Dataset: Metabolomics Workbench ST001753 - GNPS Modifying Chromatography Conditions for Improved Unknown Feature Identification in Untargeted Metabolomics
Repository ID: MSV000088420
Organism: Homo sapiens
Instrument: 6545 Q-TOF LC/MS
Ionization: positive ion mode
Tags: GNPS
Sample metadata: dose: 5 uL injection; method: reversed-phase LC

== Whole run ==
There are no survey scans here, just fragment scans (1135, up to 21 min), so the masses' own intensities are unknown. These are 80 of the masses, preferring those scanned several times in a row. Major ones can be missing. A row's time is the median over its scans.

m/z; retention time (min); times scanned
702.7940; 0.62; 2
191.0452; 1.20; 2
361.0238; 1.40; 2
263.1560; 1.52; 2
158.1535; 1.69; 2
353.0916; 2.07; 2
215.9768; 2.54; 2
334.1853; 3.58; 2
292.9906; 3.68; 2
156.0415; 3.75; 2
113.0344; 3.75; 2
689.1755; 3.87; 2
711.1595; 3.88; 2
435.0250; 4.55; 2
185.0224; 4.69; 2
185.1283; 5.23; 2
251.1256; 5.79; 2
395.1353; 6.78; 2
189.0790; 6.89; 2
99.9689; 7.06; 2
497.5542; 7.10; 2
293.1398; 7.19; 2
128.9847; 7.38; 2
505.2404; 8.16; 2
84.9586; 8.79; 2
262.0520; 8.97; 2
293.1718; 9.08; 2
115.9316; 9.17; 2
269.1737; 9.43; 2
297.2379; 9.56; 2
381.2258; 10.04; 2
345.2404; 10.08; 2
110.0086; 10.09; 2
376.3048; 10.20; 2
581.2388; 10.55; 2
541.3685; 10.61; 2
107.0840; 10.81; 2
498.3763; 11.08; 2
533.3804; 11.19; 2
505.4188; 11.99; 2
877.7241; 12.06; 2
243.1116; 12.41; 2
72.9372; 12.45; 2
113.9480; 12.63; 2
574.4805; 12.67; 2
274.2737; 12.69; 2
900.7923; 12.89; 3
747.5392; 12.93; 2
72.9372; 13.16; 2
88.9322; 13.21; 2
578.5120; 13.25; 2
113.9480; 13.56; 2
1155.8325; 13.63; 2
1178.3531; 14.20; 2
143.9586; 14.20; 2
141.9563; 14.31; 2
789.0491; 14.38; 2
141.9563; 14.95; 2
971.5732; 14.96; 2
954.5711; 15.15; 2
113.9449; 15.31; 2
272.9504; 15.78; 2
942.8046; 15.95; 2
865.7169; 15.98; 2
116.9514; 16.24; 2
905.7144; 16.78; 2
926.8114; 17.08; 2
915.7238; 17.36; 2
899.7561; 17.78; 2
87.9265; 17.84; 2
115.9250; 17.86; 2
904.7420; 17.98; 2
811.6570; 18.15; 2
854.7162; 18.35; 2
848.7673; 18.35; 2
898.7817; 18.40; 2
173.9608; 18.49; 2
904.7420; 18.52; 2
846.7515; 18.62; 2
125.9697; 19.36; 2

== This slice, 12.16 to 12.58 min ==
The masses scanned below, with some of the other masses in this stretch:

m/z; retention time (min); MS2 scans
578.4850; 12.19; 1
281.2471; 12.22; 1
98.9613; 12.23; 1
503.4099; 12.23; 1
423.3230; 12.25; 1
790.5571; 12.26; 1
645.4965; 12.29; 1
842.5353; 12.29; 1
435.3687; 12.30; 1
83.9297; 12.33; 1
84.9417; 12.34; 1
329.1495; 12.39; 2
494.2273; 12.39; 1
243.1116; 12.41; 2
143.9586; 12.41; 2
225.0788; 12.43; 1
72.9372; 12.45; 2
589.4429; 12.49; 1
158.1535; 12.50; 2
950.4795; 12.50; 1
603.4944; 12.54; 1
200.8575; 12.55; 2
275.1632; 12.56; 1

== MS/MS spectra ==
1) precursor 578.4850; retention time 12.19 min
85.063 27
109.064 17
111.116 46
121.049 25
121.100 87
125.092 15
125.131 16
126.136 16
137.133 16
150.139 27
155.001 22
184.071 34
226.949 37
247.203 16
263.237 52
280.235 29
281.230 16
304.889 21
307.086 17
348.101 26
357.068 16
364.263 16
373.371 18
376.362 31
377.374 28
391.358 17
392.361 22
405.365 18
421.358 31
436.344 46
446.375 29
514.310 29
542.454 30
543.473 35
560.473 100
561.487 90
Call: Mass differences fit H2O to 560.473. Fragments with one fitting formula: 137.133 C10H17+, 111.116 C8H15+.

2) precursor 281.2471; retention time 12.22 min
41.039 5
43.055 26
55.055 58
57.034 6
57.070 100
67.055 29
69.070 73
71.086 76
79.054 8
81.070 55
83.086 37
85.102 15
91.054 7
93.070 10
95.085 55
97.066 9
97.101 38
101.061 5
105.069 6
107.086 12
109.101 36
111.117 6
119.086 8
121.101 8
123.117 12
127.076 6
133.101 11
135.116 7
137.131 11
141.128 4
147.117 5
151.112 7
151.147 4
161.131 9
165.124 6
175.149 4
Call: Ion formula C18H33O2+; adduct and structure open. Likely class: Fatty Acyls.
Peak assignments: 151.147: C11H19+ loss of C7H14O2; 151.112: C10H15O+ loss of C8H18O; 147.117: C11H15+; 141.128: C9H17O+ loss of C9H16O; 135.116: C10H15+ loss of C8H18O2; 133.101: C10H13+; 127.076: C7H11O2+ loss of C11H22; 123.117: C9H15+ loss of C9H18O2; 121.101: C9H13+ loss of C9H20O2; 119.086: C9H11+; 111.117: C8H15+ loss of C10H18O2; 109.101: C8H13+ loss of C10H20O2; 107.086: C8H11+ loss of C10H22O2; 105.069: C8H9+; 101.061: C5H9O2+ loss of C13H24; 97.101: C7H13+ loss of C11H20O2; 97.066: C6H9O+ loss of C12H24O; 95.085: C7H11+ loss of C11H22O2; 93.070: C7H9+ loss of C11H24O2; 91.054: C7H7+; 85.102: C6H13+ loss of C12H20O2; 83.086: C6H11+ loss of C12H22O2; 81.070: C6H9+; 79.054: C6H7+; 71.086: C5H11+; 69.070: C5H9+; 67.055: C5H7+; 57.070: C4H9+; 57.034: C3H5O+; 55.055: C4H7+; 43.055: C3H7+; 41.039: C3H5+

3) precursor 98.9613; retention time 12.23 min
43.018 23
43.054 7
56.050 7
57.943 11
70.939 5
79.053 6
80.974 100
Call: Reads as inorganic or metal-containing ion.

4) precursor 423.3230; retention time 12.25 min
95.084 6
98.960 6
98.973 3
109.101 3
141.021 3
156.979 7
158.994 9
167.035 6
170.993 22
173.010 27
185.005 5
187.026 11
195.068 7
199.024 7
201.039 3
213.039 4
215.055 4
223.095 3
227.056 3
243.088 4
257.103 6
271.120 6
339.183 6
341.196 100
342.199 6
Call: Tentative composition C27H44NaO2+. This ion alone may not settle the call. Much of the strong signal is not assigned to this ion.

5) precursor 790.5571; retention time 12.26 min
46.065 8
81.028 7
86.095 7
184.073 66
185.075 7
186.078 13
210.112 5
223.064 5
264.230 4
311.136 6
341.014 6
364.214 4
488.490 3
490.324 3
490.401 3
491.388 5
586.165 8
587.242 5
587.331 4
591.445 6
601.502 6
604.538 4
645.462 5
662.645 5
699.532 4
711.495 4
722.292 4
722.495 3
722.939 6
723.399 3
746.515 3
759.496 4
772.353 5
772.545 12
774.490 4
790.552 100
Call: Likely the lipid PC 34:2;O2 (C42H80NO10P, [M+H]+).
Peak assignments: 790.552: C42H81NO10P+ precursor; 772.545: C42H79NO9P+ loss of H2O; 722.495: C37H73NO10P+ loss of C5H8; 711.495: C40H72O8P+; 699.532: C40H76O7P+ loss of C2H5NO3; 645.462: C39H66O5P+; 604.538: C35H75NO4P+ loss of C7H6O6; 601.502: C35H69O7+ loss of C7H12NO3P; 490.401: C27H57NO4P+; 210.112: C11H16NO3+; 184.073: C5H15NO4P+; 86.095: C5H12N+; 46.065: C2H8N+

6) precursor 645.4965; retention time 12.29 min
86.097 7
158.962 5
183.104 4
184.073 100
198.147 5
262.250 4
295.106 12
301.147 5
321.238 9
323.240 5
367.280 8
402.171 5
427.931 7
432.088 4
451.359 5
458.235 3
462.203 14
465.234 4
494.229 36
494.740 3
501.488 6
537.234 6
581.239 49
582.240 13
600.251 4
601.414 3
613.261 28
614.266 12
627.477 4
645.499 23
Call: [M+H]+ of SM 30:2;O2, C35H69N2O6P (rule-based lipid annotation). Only the total of carbons and double bonds is known.
Peak assignments: 645.499: C35H70N2O6P+ precursor; 184.073: C5H15NO4P+; 86.097: C5H12N+

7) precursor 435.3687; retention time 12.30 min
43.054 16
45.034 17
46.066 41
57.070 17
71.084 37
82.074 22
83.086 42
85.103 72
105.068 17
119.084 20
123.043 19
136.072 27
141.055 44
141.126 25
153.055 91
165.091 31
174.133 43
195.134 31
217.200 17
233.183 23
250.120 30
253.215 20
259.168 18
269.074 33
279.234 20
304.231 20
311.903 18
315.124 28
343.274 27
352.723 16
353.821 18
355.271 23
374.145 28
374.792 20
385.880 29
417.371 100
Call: Fragments with one fitting formula: 153.055 C8H9O3+, 141.055 C7H9O3+, 83.086 C6H11+, 57.070 C4H9+, 46.066 C2H8N+, 45.034 C2H5O+, 43.054 C3H7+.

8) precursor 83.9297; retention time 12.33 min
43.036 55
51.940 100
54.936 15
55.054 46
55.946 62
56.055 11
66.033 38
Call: Reads as inorganic or metal-containing ion.

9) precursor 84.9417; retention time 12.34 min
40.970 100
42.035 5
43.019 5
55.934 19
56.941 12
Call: Reads as inorganic or metal-containing ion.

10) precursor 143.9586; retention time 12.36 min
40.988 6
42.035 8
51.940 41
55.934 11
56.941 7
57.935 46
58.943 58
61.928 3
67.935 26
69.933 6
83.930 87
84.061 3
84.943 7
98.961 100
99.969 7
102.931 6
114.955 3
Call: Reads as inorganic or metal-containing ion.

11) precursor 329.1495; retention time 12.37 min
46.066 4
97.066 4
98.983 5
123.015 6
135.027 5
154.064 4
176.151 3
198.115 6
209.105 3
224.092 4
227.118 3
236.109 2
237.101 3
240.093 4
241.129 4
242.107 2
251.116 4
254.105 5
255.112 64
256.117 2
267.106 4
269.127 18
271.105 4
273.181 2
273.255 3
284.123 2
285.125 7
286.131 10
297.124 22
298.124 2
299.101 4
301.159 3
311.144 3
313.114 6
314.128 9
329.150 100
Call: Ion C18H21N2O4+, likely [M+H]+ of C18H20N2O4; structure open.
Peak assignments: 329.150: C18H21N2O4+ precursor; 314.128: C17H18N2O4+•; 299.101: C16H15N2O4+ loss of C2H6; 297.124: C17H17N2O3+ loss of CH4O; 286.131: C16H18N2O3+•; 285.125: C16H17N2O3+ loss of C2H4O; 269.127: C16H17N2O2+ loss of C2H4O2; 255.112: C15H15N2O2+ loss of C3H6O2; 251.116: C16H15N2O+ loss of C2H6O3; 237.101: C15H13N2O+ loss of C3H8O3; 227.118: C14H15N2O+ loss of C4H6O3; 224.092: C11H14NO4+ loss of C7H7N; 154.064: C11H8N+ loss of C7H13NO4; 46.066: C2H8N+

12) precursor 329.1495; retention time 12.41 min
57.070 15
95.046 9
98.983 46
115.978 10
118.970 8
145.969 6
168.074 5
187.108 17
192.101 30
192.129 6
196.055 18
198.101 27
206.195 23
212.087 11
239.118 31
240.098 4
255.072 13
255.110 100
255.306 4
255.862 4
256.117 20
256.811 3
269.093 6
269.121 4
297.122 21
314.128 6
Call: Mass differences fit CH4O to 297.122. Fragments with one fitting formula: 57.070 C4H9+.

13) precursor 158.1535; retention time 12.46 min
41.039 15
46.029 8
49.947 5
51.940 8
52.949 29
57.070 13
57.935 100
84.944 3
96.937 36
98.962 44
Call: Tentative composition C9H20NO+. The call may need more than this one scan. Much of the strong signal is not assigned to this ion.

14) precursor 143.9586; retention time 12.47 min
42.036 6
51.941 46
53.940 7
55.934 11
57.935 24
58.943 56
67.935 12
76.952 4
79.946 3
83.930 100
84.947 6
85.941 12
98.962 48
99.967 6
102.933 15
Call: Reads as inorganic or metal-containing ion.

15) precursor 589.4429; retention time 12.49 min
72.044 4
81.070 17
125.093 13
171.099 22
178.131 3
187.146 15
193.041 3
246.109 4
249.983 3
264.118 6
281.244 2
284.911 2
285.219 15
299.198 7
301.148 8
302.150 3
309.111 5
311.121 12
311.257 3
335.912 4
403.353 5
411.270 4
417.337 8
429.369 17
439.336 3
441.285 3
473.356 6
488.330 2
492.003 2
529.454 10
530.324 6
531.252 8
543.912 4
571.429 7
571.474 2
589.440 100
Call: Mass differences fit H2O to 571.429. Fragments with one fitting formula: 81.070 C6H9+, 72.044 C3H6NO+.

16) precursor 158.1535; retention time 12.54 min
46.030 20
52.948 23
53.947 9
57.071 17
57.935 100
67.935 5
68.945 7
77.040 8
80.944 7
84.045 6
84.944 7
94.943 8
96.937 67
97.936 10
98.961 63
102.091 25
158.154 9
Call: Tentative composition C9H20NO+. The call may need more than this one scan. Much of the strong signal is not assigned to this ion.

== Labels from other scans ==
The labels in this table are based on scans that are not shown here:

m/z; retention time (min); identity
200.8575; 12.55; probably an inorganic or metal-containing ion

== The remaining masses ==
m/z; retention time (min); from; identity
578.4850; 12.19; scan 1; unknown
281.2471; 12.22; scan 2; C18H33O2+
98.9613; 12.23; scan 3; probably an inorganic or metal-containing ion
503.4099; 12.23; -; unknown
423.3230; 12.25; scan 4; tentatively C27H44NaO2+ (the spectrum may be mixed)
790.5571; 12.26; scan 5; likely PC 34:2;O2, C42H80NO10P [M+H]+
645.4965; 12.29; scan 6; SM 30:2;O2, C35H69N2O6P [M+H]+
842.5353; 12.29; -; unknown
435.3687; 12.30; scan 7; unknown
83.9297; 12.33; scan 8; probably an inorganic or metal-containing ion
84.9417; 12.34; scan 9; probably an inorganic or metal-containing ion
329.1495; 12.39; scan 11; probably C18H20N2O4 [M+H]+
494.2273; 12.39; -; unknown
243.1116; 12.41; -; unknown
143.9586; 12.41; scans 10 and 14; probably an inorganic or metal-containing ion
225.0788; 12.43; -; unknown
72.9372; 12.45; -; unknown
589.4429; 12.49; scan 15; unknown
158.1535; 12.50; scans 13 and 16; tentatively C9H20NO+ (the spectrum may be mixed)
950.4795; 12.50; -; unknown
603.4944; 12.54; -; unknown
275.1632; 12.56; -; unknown